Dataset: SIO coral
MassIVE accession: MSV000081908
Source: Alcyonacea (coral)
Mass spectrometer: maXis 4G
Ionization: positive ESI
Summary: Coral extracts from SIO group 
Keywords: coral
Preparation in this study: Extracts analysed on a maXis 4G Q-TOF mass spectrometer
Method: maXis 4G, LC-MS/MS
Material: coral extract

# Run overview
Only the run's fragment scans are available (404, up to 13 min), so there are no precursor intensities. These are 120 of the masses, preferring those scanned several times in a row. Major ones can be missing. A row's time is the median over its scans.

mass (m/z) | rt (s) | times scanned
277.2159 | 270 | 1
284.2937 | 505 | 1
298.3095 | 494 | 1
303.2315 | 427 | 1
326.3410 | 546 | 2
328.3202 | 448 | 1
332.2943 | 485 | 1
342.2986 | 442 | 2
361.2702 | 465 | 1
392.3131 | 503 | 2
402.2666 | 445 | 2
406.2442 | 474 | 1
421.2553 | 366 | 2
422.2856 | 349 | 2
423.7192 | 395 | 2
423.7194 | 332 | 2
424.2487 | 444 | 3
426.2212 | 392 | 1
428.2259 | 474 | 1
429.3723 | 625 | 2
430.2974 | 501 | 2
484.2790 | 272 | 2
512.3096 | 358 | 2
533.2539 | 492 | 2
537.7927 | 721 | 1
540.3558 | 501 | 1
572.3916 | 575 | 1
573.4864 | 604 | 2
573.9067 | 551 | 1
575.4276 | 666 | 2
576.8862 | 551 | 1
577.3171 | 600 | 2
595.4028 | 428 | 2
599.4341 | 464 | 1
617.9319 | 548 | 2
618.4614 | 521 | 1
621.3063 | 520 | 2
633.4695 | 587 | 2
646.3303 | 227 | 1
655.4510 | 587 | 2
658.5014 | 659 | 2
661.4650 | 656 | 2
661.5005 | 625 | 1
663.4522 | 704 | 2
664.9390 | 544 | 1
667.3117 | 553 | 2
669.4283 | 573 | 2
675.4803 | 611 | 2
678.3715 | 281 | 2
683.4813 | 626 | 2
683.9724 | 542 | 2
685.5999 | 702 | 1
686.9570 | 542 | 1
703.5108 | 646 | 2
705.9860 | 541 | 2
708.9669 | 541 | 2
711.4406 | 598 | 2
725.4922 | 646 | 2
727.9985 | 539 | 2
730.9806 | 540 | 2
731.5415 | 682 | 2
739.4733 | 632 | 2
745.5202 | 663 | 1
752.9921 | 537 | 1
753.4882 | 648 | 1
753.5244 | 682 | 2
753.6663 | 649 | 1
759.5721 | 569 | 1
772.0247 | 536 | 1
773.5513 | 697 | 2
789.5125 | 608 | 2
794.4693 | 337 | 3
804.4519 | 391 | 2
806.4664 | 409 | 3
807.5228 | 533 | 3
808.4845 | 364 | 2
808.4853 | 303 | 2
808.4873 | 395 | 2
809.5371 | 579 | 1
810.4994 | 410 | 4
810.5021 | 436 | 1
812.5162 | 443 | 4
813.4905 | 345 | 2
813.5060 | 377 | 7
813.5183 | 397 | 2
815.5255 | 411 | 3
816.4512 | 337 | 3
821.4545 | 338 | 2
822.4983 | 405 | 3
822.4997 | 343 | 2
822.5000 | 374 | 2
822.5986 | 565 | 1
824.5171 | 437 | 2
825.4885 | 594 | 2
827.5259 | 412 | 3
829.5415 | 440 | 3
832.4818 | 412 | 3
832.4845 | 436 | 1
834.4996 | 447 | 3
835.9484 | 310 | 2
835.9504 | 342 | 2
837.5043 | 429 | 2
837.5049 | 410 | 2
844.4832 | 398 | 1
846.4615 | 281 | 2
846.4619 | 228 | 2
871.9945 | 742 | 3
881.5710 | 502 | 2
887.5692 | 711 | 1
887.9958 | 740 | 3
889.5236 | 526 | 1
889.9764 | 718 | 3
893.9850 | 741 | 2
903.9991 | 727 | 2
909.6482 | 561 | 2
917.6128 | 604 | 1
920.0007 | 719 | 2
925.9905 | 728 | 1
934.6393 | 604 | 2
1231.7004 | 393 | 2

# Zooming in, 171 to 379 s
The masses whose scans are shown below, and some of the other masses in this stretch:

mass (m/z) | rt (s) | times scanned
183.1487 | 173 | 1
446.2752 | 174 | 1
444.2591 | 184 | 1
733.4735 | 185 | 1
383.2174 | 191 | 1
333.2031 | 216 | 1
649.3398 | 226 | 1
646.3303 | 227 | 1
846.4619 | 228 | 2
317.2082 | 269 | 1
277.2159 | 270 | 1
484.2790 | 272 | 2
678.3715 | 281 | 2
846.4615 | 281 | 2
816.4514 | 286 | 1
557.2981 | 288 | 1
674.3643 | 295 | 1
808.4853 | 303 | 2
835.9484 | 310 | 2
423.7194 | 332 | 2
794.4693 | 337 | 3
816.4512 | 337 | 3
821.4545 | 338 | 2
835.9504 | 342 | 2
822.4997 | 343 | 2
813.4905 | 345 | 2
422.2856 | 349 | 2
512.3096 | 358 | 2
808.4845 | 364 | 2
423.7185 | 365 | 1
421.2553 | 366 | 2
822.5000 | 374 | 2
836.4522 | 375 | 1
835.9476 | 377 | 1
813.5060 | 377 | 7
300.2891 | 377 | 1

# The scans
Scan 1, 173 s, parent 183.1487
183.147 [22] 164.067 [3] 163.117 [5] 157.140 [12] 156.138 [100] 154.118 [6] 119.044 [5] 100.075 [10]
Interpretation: Ion C10H19N2O+, likely [M+H]+ of C10H18N2O; structure open.
Peaks: m/z 100.075 C5H10NO+ | m/z 156.138 C9H18NO+ | m/z 183.147 C10H19N2O+ precursor

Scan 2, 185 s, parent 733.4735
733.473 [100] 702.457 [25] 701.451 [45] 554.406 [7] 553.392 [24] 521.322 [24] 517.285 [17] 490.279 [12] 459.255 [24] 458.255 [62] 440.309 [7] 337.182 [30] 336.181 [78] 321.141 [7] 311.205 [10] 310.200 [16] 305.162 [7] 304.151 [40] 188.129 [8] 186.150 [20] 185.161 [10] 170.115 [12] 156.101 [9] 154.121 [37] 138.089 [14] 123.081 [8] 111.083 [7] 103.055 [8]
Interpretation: Ion C39H65N4O9+, likely [M+H]+ of C39H64N4O9; structure open. Likely class: Peptidomimetics.
Peaks: m/z 138.089 C6H10N4+• | m/z 154.121 C9H16NO+ | m/z 156.101 C8H14NO2+ | m/z 188.129 C12H16N2+• | m/z 310.200 C17H28NO4+ | m/z 311.205 C14H31O7+ | m/z 336.181 C18H26NO5+ | m/z 440.309 C23H42N3O5+ | m/z 490.279 C27H40NO7+ | m/z 517.285 C23H41N4O9+ | m/z 521.322 C28H45N2O7+ | m/z 553.392 C29H53N4O6+ | m/z 702.457 C38H62N4O8+• | m/z 733.473 C39H65N4O9+ precursor

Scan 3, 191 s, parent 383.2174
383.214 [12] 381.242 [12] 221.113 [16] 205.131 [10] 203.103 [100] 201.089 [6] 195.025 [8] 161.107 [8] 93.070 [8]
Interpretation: Small ions: 161.107 C10H13N2+, 93.070 C7H9+.

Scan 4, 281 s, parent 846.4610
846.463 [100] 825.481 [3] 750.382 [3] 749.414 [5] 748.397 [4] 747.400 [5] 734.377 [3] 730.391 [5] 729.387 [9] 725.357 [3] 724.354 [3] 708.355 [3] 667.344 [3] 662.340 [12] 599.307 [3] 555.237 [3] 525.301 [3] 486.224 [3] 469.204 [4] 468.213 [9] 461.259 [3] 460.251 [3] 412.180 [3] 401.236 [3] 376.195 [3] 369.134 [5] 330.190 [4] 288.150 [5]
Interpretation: Tentative composition C44H65N5NaO10+. Likely class: Peptidomimetics.
Peaks: m/z 288.150 C7H22N5O7+ | m/z 725.357 C35H52N5NaO10+• | m/z 729.387 C41H53N4O8+ | m/z 747.400 C40H58N3NaO9+• | m/z 748.397 C41H59NNaO10+ | m/z 846.463 C44H65N5NaO10+ precursor

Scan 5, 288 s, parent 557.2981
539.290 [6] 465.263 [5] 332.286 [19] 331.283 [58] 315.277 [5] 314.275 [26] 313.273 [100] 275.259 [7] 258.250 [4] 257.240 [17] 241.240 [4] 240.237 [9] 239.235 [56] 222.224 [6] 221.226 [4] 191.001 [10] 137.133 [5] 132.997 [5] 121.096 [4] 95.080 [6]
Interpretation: Tentative composition C25H49O11S+. This ion alone may not settle the call.
Peaks: m/z 137.133 C10H17+ | m/z 221.226 C16H29+ | m/z 239.235 C16H31O+ | m/z 313.273 C19H37O3+ | m/z 331.283 C19H39O4+

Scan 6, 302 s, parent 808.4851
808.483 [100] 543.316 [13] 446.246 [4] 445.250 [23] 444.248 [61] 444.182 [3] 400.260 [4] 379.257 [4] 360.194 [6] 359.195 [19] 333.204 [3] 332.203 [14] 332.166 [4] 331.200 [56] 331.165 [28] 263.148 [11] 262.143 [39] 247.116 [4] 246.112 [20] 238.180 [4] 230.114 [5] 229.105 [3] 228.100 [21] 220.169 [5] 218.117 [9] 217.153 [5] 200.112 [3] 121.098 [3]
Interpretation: Ion C44H66N5O9+, likely [M+H]+ of C44H65N5O9; structure open. Likely class: Peptidomimetics.
Ranked candidates for C44H65N5O9 [M+H]+: Viequeamide b, C#CCCCC1OC(=O)C(C(C)C)NC(=O)C(C)N(C)C(=O)C2CCCN2C(=O)C(Cc2ccccc2)OC(=O)C(C(C)C)N(C)C(=O)C(C(C)C)NC(=O)C1(C)C: 0.13 | other: 0.87
Peaks: m/z 218.117 C13H16NO2+ | m/z 220.169 C14H22NO+ | m/z 238.180 C14H24NO2+ | m/z 246.112 C14H16NO3+ | m/z 262.143 C15H20NO3+ | m/z 331.165 C18H23N2O4+ | m/z 331.200 C19H27N2O3+ | m/z 359.195 C20H27N2O4+ | m/z 360.194 C24H26NO2+ | m/z 379.257 C21H35N2O4+ | m/z 444.182 C28H22N5O+ | m/z 444.248 C24H34N3O5+ | m/z 543.316 C29H43N4O6+ | m/z 808.483 C44H66N5O9+ precursor

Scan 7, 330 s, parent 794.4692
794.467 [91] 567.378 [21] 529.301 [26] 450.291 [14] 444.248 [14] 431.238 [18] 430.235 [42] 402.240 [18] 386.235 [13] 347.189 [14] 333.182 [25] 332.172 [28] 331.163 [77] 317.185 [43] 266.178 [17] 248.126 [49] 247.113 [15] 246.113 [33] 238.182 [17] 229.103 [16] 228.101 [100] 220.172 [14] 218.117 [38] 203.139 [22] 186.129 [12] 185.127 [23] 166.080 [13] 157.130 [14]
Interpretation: Ion C43H64N5O9+, likely [M+H]+ of C43H63N5O9; structure open. Likely class: Peptidomimetics.
Peaks: m/z 185.127 C9H17N2O2+ | m/z 203.139 C9H19N2O3+ | m/z 218.117 C13H16NO2+ | m/z 228.101 C14H14NO2+ | m/z 246.113 C14H16NO3+ | m/z 266.178 C18H22N2+• | m/z 317.185 C18H25N2O3+ | m/z 331.163 C18H23N2O4+ | m/z 402.240 C27H32NO2+ | m/z 430.235 C28H32NO3+ | m/z 444.248 C24H34N3O5+ | m/z 450.291 C19H40N5O7+ | m/z 529.301 C28H41N4O6+ | m/z 567.378 C34H51N2O5+ | m/z 794.467 C43H64N5O9+ precursor

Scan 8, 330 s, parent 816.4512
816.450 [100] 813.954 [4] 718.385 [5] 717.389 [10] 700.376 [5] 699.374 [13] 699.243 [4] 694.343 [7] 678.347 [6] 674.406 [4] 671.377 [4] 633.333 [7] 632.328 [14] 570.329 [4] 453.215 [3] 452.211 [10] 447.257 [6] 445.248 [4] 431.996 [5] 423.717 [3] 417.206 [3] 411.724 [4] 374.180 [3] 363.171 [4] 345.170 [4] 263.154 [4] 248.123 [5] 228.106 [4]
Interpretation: Elutes with scan 7, and the two masses fit one molecule, C43H63N5O9, as [M+H]+ there and [M+Na]+ here. That would make the ion C43H63N5NaO9+.
Peaks: m/z 228.106 C6H15N5NaO3+ | m/z 248.123 C9H18N3O5+ | m/z 263.154 C18H19N2+ | m/z 816.450 C43H63N5NaO9+ precursor

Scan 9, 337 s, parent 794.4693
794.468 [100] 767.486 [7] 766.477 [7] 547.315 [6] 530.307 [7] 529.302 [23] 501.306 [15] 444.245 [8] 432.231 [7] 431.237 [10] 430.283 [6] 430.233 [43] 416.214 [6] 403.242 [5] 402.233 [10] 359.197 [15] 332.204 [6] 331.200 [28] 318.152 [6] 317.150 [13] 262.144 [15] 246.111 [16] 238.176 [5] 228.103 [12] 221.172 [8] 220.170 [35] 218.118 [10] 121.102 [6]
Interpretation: Ion C43H64N5O9+, likely [M+H]+ of C43H63N5O9; structure open. Likely class: Peptidomimetics.
Ranked candidates for C43H63N5O9 [M+H]+: C#CCCCC1OC(=O)C(C(C)C)NC(=O)C(C)NC(=O)C2CCCN2C(=O)C(Cc2ccccc2)OC(=O)C(C(C)C)N(C)C(=O)C(C(C)C)NC(=O)C1(C)C (in silico): 0.13 | other: 0.87
Peaks: m/z 238.176 C9H24N3O4+ | m/z 246.111 C14H16NO3+ | m/z 262.144 C15H20NO3+ | m/z 317.150 C17H21N2O4+ | m/z 331.200 C19H27N2O3+ | m/z 359.197 C20H27N2O4+ | m/z 402.233 C17H32N5O6+ | m/z 430.233 C23H32N3O5+ | m/z 430.283 C28H36N3O+ | m/z 444.245 C19H34N5O7+ | m/z 547.315 C33H43N2O5+ | m/z 794.468 C43H64N5O9+ precursor

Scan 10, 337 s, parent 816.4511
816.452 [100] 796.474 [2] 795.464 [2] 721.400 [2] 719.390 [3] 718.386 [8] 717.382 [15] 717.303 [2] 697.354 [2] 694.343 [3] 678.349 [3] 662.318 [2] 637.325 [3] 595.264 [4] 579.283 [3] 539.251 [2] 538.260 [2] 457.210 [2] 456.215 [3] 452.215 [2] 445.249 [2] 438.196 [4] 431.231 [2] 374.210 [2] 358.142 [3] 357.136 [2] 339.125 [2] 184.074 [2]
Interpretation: Appears at about the same time as scan 7, and the two masses fit one molecule, C43H63N5O9, as [M+H]+ there and [M+Na]+ here. [M+Na]+ of C43H63N5O9; a weak lead is Kulolide, C#CCCCC1OC(=O)C(C)NC(=O)C(C(C)C)NC(=O)C2CCCN2C(=O)C(Cc2ccccc2)OC(=O)C(C(C)C)N(C)C(=O)C(C(C)C)NC(=O)C1(C)C or something close to it. Likely class: Peptidomimetics. This ion alone may not settle the call.
Peaks: m/z 339.125 C12H20N4NaO6+ | m/z 538.260 C26H37N5NaO6+ | m/z 579.283 C34H40N2NaO5+ | m/z 662.318 C35H44N5O8+ | m/z 718.386 C38H55N4NaO8+• | m/z 816.452 C43H63N5NaO9+ precursor

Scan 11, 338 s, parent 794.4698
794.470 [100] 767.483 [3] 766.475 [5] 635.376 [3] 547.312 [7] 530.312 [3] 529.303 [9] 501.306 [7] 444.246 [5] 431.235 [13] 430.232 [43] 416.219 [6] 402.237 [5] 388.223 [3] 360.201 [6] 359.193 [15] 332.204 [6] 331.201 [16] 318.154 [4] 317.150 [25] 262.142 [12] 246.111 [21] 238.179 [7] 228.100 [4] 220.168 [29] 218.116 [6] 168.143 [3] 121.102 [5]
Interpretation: Elutes with scan 10, and together they fit one molecule, C43H63N5O9, as [M+Na]+ there and [M+H]+ here. So this ion is probably C43H64N5O9+.
Ranked candidates for C43H63N5O9 [M+H]+: C#CCCCC1OC(=O)C(C(C)C)NC(=O)C(C)NC(=O)C2CCCN2C(=O)C(Cc2ccccc2)OC(=O)C(C(C)C)N(C)C(=O)C(C(C)C)NC(=O)C1(C)C (in silico): 0.13 | other: 0.87
Peaks: m/z 218.116 C13H16NO2+ | m/z 220.168 C14H22NO+ | m/z 228.100 C14H14NO2+ | m/z 238.179 C14H24NO2+ | m/z 262.142 C15H20NO3+ | m/z 317.150 C17H21N2O4+ | m/z 331.201 C19H27N2O3+ | m/z 388.223 C21H30N3O4+ | m/z 402.237 C22H32N3O4+ | m/z 430.232 C23H32N3O5+ | m/z 547.312 C28H43N4O7+ | m/z 635.376 C36H51N4O6+ | m/z 766.475 C42H64N5O8+ | m/z 794.470 C43H64N5O9+ precursor

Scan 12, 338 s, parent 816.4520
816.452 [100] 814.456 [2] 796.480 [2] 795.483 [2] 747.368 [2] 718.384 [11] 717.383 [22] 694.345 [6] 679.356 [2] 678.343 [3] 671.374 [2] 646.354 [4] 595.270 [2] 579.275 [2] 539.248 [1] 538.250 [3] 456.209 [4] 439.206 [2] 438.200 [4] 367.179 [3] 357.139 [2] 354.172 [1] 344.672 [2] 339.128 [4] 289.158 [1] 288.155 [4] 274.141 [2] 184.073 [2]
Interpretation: Comes out with scan 7, and together they fit one molecule, C43H63N5O9, as [M+H]+ there and [M+Na]+ here. [M+Na]+ of C43H63N5O9; a weak lead is Kulolide, C#CCCCC1OC(=O)C(C)NC(=O)C(C(C)C)NC(=O)C2CCCN2C(=O)C(Cc2ccccc2)OC(=O)C(C(C)C)N(C)C(=O)C(C(C)C)NC(=O)C1(C)C or something close to it. Likely class: Peptidomimetics. This ion alone may not settle the call.
Peaks: m/z 274.141 C14H21NNaO3+ | m/z 354.172 C13H25N5NaO5+ | m/z 579.275 C29H40N4NaO7+ | m/z 595.270 C29H40N4NaO8+ | m/z 671.374 C37H52N4NaO6+ | m/z 678.343 C34H49N5NaO8+ | m/z 816.452 C43H63N5NaO9+ precursor

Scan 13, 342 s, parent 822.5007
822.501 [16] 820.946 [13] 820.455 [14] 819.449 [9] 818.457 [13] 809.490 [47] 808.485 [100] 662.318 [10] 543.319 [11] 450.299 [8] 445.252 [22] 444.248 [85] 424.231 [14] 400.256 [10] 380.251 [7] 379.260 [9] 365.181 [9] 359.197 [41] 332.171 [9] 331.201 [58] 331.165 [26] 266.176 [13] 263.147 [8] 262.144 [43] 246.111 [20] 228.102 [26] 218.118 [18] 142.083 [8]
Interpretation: [M+H]+ of C45H67N5O9; a weak lead is Viequeamide E, C#CCCCC1OC(=O)C(C(C)CC)NC(=O)C(C)N(C)C(=O)C2CCCN2C(=O)C(Cc2ccccc2)OC(=O)C(C(C)C)N(C)C(=O)C(C(C)C)NC(=O)C1(C)C or something close to it. Likely class: Peptidomimetics.
Ranked candidates for C45H67N5O9 [M+H]+: Viequeamide E, C#CCCCC1OC(=O)C(C(C)CC)NC(=O)C(C)N(C)C(=O)C2CCCN2C(=O)C(Cc2ccccc2)OC(=O)C(C(C)C)N(C)C(=O)C(C(C)C)NC(=O)C1(C)C: 0.06 | C#CCCCC1OC(=O)C(C(C)C)NC(=O)C(C)N(C)C(=O)C2CCCN2C(=O)C(Cc2ccccc2)OC(=O)C(C(C)C)N(C)C(=O)C(C(C)CC)NC(=O)C1(C)C: 0.04 | other: 0.90
Peaks: m/z 228.102 C14H14NO2+ | m/z 246.111 C14H16NO3+ | m/z 262.144 C15H20NO3+ | m/z 266.176 C18H22N2+• | m/z 331.165 C18H23N2O4+ | m/z 331.201 C19H27N2O3+ | m/z 359.197 C20H27N2O4+ | m/z 380.251 C20H34N3O4+ | m/z 444.248 C24H34N3O5+ | m/z 450.299 C29H40NO3+ | m/z 808.485 C44H66N5O9+ | m/z 822.501 C45H68N5O9+ precursor

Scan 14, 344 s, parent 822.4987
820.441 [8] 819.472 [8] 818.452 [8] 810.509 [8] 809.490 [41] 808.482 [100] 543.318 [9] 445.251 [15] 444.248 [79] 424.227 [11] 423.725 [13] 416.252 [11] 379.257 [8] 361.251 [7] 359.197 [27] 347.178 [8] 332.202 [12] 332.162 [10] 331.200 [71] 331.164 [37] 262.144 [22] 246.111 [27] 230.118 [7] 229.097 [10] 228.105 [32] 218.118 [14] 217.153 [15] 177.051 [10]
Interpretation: [M+H]+ of C45H67N5O9; a weak lead is Viequeamide E, C#CCCCC1OC(=O)C(C(C)CC)NC(=O)C(C)N(C)C(=O)C2CCCN2C(=O)C(Cc2ccccc2)OC(=O)C(C(C)C)N(C)C(=O)C(C(C)C)NC(=O)C1(C)C or something close to it. Likely class: Peptidomimetics.
Ranked candidates for C45H67N5O9 [M+H]+: Viequeamide E, C#CCCCC1OC(=O)C(C(C)CC)NC(=O)C(C)N(C)C(=O)C2CCCN2C(=O)C(Cc2ccccc2)OC(=O)C(C(C)C)N(C)C(=O)C(C(C)C)NC(=O)C1(C)C: 0.06 | C#CCCCC1OC(=O)C(C(C)C)NC(=O)C(C)N(C)C(=O)C2CCCN2C(=O)C(Cc2ccccc2)OC(=O)C(C(C)C)N(C)C(=O)C(C(C)CC)NC(=O)C1(C)C: 0.04 | other: 0.90
Peaks: m/z 177.051 C5H9N2O5+ | m/z 218.118 C13H16NO2+ | m/z 229.097 C13H13N2O2+ | m/z 230.118 C14H16NO2+ | m/z 246.111 C14H16NO3+ | m/z 262.144 C15H20NO3+ | m/z 331.164 C18H23N2O4+ | m/z 331.200 C19H27N2O3+ | m/z 347.178 C27H23+ | m/z 359.197 C20H27N2O4+ | m/z 361.251 C26H33O+ | m/z 379.257 C21H35N2O4+ | m/z 416.252 C23H34N3O4+ | m/z 444.248 C24H34N3O5+ | m/z 808.482 C44H66N5O9+ | m/z 809.490 C44H67N5O9+•

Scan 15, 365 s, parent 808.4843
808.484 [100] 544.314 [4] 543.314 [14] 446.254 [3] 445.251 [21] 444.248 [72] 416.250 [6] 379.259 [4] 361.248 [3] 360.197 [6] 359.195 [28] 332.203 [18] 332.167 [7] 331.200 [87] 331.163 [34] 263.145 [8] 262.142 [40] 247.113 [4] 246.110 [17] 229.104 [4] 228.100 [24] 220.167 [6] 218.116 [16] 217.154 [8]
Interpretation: Ion C44H66N5O9+, likely [M+H]+ of C44H65N5O9; structure open. Likely class: Peptidomimetics.
Ranked candidates for C44H65N5O9 [M+H]+: Viequeamide b, C#CCCCC1OC(=O)C(C(C)C)NC(=O)C(C)N(C)C(=O)C2CCCN2C(=O)C(Cc2ccccc2)OC(=O)C(C(C)C)N(C)C(=O)C(C(C)C)NC(=O)C1(C)C: 0.13 | other: 0.87
Peaks: m/z 217.154 C10H21N2O3+ | m/z 218.116 C13H16NO2+ | m/z 228.100 C14H14NO2+ | m/z 331.163 C18H23N2O4+ | m/z 331.200 C19H27N2O3+ | m/z 359.195 C20H27N2O4+ | m/z 379.259 C21H35N2O4+ | m/z 416.250 C18H34N5O6+ | m/z 444.248 C24H34N3O5+ | m/z 543.314 C29H43N4O6+ | m/z 808.484 C44H66N5O9+ precursor

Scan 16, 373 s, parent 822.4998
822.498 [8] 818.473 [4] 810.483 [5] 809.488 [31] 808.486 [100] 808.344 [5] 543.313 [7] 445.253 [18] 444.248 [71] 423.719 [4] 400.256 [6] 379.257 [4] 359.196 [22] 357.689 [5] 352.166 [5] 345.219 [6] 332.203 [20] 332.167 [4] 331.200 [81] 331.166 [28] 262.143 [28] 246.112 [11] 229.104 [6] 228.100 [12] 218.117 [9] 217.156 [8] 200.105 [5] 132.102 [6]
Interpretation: [M+H]+ of C45H67N5O9; a weak lead is Viequeamide E, C#CCCCC1OC(=O)C(C(C)CC)NC(=O)C(C)N(C)C(=O)C2CCCN2C(=O)C(Cc2ccccc2)OC(=O)C(C(C)C)N(C)C(=O)C(C(C)C)NC(=O)C1(C)C or something close to it. Likely class: Peptidomimetics.
Ranked candidates for C45H67N5O9 [M+H]+: Viequeamide E, C#CCCCC1OC(=O)C(C(C)CC)NC(=O)C(C)N(C)C(=O)C2CCCN2C(=O)C(Cc2ccccc2)OC(=O)C(C(C)C)N(C)C(=O)C(C(C)C)NC(=O)C1(C)C: 0.09 | C#CCCCC1OC(=O)C(C(C)C)NC(=O)C(C)N(C)C(=O)C2CCCN2C(=O)C(Cc2ccccc2)OC(=O)C(C(C)C)N(C)C(=O)C(C(C)CC)NC(=O)C1(C)C: 0.04 | other: 0.87
Peaks: m/z 132.102 C6H14NO2+ | m/z 218.117 C13H16NO2+ | m/z 246.112 C14H16NO3+ | m/z 262.143 C15H20NO3+ | m/z 331.166 C21H21N3O+• | m/z 331.200 C19H27N2O3+ | m/z 359.196 C20H27N2O4+ | m/z 379.257 C21H35N2O4+ | m/z 444.248 C24H34N3O5+ | m/z 808.486 C44H66N5O9+ | m/z 822.498 C45H68N5O9+ precursor

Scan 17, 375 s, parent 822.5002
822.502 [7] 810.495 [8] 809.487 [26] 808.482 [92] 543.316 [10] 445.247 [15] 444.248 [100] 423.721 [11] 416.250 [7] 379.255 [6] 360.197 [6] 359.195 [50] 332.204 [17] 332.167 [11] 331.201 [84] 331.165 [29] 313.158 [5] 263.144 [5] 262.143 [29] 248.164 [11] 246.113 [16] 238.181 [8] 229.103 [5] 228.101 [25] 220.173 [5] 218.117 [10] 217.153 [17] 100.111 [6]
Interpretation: [M+H]+ of C45H67N5O9; a weak lead is Viequeamide E, C#CCCCC1OC(=O)C(C(C)CC)NC(=O)C(C)N(C)C(=O)C2CCCN2C(=O)C(Cc2ccccc2)OC(=O)C(C(C)C)N(C)C(=O)C(C(C)C)NC(=O)C1(C)C or something close to it. Likely class: Peptidomimetics.
Ranked candidates for C45H67N5O9 [M+H]+: Viequeamide E, C#CCCCC1OC(=O)C(C(C)CC)NC(=O)C(C)N(C)C(=O)C2CCCN2C(=O)C(Cc2ccccc2)OC(=O)C(C(C)C)N(C)C(=O)C(C(C)C)NC(=O)C1(C)C: 0.09 | C#CCCCC1OC(=O)C(C(C)C)NC(=O)C(C)N(C)C(=O)C2CCCN2C(=O)C(Cc2ccccc2)OC(=O)C(C(C)C)N(C)C(=O)C(C(C)CC)NC(=O)C1(C)C: 0.04 | other: 0.87
Peaks: m/z 217.153 C10H21N2O3+ | m/z 218.117 C13H16NO2+ | m/z 228.101 C14H14NO2+ | m/z 246.113 C14H16NO3+ | m/z 248.164 C15H22NO2+ | m/z 262.143 C15H20NO3+ | m/z 331.165 C18H23N2O4+ | m/z 331.201 C19H27N2O3+ | m/z 359.195 C20H27N2O4+ | m/z 379.255 C16H35N4O6+ | m/z 416.250 C18H34N5O6+ | m/z 444.248 C24H34N3O5+ | m/z 445.247 C28H33N2O3+ | m/z 543.316 C29H43N4O6+ | m/z 808.482 C44H66N5O9+ | m/z 822.502 C45H68N5O9+ precursor

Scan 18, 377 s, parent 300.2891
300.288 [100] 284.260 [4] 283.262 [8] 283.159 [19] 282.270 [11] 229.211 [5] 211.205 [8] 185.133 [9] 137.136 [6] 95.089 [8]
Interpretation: Composition C18H38NO2+; not identified further.

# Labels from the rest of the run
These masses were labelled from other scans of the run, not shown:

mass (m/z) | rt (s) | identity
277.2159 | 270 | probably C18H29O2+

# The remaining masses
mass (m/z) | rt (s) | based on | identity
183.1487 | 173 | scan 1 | probably C10H18N2O [M+H]+
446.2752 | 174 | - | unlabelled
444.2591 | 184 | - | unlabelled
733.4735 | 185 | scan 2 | probably C39H64N4O9 [M+H]+
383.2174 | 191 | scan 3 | unlabelled
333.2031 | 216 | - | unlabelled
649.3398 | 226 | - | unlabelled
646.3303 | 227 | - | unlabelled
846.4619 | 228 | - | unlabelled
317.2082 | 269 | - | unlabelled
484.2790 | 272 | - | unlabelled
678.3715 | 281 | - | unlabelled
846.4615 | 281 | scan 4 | tentatively C44H65N5NaO10+
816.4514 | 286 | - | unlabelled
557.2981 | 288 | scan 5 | tentatively C25H49O11S+
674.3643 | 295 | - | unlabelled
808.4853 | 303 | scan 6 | probably C44H65N5O9 [M+H]+
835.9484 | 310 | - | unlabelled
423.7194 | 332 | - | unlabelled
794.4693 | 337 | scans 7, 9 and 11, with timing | probably [M+H]+ of the molecule that gives 816.4512 (tentatively Kulolide or an isomer)
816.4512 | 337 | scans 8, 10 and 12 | tentatively Kulolide or an isomer, C43H63N5O9 [M+Na]+
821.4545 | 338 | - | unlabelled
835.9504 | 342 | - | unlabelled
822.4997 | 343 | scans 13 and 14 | tentatively Viequeamide E or an isomer, C45H67N5O9 [M+H]+
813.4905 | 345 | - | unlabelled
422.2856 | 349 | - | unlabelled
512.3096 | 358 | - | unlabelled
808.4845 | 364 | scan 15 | probably C44H65N5O9 [M+H]+
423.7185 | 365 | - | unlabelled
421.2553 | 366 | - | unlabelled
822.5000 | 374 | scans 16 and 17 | tentatively Viequeamide E or an isomer, C45H67N5O9 [M+H]+
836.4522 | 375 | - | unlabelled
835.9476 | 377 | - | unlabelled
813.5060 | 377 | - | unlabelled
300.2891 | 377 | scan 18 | probably C18H38NO2+

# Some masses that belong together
- At 337 s, 2 masses probably come from one molecule, tentatively Kulolide or an isomer (C43H63N5O9): 816.4512 [M+Na]+ and 794.4693 [M+H]+.